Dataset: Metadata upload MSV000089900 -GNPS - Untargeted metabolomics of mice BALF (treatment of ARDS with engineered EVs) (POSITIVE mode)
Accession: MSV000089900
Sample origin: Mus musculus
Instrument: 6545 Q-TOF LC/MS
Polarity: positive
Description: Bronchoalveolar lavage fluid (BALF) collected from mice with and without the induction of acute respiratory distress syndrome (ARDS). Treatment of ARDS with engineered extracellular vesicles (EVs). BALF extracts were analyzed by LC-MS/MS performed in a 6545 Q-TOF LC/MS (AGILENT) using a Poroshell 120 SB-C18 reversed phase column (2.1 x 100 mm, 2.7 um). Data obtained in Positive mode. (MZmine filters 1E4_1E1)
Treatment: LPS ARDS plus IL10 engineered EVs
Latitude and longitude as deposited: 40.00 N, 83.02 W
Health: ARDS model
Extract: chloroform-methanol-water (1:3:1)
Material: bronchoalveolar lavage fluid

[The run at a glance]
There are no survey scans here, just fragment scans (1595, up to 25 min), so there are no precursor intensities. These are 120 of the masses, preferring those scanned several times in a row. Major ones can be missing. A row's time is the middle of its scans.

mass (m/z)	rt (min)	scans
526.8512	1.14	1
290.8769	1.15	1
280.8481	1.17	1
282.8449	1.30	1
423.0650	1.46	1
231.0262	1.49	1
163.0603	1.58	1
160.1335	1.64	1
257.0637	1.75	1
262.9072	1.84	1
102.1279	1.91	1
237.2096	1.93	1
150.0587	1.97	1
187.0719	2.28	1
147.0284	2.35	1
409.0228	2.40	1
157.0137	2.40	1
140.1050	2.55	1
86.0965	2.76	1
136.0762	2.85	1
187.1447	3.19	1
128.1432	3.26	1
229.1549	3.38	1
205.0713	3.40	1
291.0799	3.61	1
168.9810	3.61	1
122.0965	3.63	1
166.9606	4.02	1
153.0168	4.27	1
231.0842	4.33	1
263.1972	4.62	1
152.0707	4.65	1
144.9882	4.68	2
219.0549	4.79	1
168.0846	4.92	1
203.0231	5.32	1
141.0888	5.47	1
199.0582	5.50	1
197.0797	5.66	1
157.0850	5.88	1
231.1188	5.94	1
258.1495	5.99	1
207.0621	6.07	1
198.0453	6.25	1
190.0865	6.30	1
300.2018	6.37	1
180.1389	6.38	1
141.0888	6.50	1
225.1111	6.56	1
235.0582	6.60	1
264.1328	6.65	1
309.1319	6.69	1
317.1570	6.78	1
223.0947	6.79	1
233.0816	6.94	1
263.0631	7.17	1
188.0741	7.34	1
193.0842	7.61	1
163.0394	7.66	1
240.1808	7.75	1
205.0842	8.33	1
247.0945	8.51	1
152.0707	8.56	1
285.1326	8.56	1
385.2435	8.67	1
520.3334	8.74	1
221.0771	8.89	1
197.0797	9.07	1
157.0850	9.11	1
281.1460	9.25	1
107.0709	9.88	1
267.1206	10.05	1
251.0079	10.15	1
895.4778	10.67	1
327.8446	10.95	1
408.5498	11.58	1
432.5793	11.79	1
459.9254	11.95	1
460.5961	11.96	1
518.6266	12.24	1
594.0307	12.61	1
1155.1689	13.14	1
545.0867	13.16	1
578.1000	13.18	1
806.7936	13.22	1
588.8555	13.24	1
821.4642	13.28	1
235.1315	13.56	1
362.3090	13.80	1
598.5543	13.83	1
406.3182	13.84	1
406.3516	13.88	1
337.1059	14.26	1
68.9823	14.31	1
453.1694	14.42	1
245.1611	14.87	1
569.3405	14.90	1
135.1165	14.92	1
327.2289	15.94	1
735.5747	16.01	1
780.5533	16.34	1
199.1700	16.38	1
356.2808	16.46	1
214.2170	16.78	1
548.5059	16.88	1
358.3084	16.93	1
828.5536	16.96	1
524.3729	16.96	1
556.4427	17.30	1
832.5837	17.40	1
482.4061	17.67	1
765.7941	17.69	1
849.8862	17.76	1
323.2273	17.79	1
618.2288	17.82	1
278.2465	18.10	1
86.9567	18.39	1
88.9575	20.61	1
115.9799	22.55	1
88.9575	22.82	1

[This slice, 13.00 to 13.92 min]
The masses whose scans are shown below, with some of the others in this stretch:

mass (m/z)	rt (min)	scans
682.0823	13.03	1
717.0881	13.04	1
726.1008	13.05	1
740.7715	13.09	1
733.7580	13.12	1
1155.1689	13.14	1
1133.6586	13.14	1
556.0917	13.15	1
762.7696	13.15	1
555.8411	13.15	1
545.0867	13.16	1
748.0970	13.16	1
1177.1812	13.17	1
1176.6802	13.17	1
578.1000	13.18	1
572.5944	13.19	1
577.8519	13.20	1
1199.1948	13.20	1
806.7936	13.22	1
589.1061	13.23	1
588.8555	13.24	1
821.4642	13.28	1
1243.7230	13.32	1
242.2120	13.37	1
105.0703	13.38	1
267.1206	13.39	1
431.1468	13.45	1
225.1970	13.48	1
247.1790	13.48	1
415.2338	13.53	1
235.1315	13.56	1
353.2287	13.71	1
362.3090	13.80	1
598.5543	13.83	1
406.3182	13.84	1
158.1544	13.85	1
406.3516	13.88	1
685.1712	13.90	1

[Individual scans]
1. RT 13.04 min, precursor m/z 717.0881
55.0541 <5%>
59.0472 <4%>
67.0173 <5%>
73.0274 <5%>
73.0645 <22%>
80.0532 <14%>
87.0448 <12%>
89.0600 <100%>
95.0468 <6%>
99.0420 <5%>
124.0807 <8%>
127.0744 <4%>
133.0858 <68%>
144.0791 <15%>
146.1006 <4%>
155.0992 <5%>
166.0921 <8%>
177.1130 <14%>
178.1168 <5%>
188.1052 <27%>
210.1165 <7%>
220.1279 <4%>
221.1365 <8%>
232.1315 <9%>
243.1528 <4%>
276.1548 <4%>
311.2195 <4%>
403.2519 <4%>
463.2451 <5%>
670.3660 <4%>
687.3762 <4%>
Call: No annotation.

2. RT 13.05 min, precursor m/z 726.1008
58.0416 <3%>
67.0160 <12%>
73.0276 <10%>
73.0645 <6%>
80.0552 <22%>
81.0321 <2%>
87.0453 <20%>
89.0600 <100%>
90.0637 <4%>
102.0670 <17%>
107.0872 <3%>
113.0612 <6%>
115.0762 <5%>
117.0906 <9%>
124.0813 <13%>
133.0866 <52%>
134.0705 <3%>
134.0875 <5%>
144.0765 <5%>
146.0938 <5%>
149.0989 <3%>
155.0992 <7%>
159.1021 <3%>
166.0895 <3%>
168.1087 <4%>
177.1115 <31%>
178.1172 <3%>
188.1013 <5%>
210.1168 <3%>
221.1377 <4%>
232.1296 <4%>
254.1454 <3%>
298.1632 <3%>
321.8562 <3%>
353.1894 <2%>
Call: Unassigned.

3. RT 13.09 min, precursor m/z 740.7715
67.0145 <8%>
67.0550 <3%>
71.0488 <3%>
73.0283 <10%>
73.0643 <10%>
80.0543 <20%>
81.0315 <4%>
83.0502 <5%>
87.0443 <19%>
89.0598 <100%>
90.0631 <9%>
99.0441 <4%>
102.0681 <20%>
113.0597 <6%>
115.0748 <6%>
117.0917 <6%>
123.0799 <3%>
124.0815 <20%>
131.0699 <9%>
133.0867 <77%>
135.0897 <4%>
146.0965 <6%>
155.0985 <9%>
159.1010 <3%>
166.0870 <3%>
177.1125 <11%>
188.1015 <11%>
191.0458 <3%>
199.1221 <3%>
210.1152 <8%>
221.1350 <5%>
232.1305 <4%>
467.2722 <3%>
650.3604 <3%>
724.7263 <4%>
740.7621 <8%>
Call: Unassigned.

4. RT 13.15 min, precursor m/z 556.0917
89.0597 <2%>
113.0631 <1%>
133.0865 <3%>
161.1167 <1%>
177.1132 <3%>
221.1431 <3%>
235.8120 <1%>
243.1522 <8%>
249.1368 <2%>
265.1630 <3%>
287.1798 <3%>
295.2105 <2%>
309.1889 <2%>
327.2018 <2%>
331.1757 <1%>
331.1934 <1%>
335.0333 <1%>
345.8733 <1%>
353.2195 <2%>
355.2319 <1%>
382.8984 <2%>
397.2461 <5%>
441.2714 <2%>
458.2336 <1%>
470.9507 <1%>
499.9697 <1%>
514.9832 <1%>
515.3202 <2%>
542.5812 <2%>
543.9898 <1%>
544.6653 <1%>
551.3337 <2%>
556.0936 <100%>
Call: No confident match or formula.

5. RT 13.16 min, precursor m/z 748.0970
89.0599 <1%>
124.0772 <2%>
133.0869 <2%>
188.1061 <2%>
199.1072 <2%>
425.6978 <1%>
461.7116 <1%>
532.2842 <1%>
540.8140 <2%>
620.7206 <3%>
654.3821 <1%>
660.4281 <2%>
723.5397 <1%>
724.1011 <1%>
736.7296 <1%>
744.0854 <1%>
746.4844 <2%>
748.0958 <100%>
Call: No annotation.

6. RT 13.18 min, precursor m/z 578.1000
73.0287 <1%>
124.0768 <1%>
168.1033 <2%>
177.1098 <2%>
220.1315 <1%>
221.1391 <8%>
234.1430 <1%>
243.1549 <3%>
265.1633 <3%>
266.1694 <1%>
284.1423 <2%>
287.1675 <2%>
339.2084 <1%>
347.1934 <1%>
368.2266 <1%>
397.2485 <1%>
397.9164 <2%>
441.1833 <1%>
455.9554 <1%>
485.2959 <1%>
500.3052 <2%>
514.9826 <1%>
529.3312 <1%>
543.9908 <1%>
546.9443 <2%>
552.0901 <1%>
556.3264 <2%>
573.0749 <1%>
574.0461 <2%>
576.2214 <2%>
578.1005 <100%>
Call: Not annotated.

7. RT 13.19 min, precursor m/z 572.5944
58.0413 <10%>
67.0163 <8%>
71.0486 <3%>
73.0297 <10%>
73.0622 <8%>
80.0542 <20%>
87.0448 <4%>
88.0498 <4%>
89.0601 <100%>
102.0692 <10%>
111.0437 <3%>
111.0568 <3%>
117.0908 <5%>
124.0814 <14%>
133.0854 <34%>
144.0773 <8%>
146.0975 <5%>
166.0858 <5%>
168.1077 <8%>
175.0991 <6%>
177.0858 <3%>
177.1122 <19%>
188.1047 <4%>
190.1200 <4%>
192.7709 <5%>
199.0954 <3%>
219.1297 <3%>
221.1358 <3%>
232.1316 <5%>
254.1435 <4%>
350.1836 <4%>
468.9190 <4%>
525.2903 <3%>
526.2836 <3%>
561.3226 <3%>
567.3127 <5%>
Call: Unknown.

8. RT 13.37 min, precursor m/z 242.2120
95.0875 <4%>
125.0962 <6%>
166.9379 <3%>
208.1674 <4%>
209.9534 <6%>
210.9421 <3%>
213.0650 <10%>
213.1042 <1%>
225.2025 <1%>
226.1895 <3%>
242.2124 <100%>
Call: Tentative composition C14H28NO2+.

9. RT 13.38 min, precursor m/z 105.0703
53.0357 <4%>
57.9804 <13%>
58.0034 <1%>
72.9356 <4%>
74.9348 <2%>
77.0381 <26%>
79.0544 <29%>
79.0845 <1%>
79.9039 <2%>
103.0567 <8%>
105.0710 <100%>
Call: Ion formula C8H9+; adduct and structure open. A better scan would help confirm this.
Peaks: 105.0710 precursor; 79.0544 C6H7+ (loss of C2H2); 77.0381 C6H5+ (loss of C2H4)

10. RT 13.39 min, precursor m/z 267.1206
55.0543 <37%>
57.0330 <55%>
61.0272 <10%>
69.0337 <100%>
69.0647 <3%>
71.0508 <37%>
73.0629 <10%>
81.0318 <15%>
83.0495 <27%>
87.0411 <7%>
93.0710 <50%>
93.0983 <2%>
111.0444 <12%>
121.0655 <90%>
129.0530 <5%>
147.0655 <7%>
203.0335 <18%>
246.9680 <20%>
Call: Not annotated.

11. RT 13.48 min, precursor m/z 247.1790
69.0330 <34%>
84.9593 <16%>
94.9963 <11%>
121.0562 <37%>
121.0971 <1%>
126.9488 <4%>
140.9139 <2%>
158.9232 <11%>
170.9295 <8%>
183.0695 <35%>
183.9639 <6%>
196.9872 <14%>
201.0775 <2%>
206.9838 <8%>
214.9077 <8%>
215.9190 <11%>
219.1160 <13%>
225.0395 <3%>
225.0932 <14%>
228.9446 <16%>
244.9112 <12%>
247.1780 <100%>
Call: Ion formula C13H24N2NaO+; adduct and structure open. This ion alone may not settle the call. Much of the strong signal is not assigned to this ion.

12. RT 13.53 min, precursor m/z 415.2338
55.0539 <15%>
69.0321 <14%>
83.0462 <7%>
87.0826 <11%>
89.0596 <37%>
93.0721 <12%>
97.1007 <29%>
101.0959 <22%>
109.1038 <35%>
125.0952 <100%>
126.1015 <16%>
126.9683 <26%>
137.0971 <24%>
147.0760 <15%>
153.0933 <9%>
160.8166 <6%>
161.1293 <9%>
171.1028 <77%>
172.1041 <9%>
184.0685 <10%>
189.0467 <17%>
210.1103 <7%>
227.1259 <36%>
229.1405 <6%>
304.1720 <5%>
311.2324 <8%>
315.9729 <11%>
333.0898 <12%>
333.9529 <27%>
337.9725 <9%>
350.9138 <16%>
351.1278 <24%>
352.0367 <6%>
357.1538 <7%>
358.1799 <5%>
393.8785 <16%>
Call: No confident match or formula.

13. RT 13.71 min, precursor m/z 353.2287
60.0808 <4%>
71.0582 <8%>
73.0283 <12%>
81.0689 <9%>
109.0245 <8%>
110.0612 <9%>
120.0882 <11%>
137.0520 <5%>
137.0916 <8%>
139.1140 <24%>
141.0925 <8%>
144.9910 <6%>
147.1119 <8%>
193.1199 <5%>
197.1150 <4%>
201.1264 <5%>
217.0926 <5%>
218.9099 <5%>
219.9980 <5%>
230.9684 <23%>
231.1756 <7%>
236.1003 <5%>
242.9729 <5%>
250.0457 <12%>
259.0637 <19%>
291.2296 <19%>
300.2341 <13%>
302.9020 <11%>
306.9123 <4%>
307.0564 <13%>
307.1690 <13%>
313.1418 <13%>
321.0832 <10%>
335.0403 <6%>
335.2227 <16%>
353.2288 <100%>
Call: Not annotated.

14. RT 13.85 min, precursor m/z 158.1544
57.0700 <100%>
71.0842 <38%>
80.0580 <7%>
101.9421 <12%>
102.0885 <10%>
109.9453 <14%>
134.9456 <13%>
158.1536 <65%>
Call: Ion formula C9H20NO+; adduct and structure open. A better scan would help confirm this.
Peaks: 158.1536 precursor; 57.0700 C4H9+

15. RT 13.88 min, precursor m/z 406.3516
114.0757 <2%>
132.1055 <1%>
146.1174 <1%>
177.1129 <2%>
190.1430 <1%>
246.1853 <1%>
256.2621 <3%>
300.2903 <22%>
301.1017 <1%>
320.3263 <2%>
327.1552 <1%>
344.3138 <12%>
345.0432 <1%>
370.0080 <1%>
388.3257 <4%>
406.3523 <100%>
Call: Ion C22H48NO5+, likely [M+H]+ of C22H47NO5; structure open. A better scan would help confirm this.
Candidates for C22H47NO5 [M+H]+, with the chance of each: 0.35 CCCCCCCCCCCCN(CCOCCO)CCOCCOCCO; 0.65 none of these
Peaks: 406.3523 precursor; 300.2903 C18H38NO2+; 256.2621 C16H34NO+

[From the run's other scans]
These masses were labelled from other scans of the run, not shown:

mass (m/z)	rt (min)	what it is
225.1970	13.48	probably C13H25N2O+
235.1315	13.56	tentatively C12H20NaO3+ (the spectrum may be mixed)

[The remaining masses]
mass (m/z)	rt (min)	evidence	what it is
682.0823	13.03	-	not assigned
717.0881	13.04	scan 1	not assigned
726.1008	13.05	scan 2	not assigned
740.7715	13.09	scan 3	not assigned
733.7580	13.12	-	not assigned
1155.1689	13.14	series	probably an ethoxylated polymer, one of a series with steps of C2H4O
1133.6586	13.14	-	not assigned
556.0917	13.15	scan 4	not assigned
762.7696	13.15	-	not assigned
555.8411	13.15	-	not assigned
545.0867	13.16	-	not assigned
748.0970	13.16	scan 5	not assigned
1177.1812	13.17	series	probably an ethoxylated polymer, one of a series with steps of C2H4O
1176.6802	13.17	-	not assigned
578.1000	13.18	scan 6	not assigned
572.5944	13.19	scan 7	not assigned
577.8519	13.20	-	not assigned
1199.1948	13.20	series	probably an ethoxylated polymer, one of a series with steps of C2H4O
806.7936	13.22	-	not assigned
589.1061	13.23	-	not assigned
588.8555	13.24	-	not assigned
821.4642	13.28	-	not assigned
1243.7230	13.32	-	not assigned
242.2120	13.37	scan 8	tentatively C14H28NO2+
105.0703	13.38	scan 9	probably C8H9+
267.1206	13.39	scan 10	not assigned
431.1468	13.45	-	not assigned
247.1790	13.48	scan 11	probably C13H24N2NaO+ (the spectrum may be mixed)
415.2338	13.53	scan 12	not assigned
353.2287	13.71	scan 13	not assigned
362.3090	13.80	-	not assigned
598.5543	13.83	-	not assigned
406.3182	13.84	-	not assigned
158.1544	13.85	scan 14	probably C9H20NO+
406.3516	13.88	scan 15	probably C22H47NO5 [M+H]+
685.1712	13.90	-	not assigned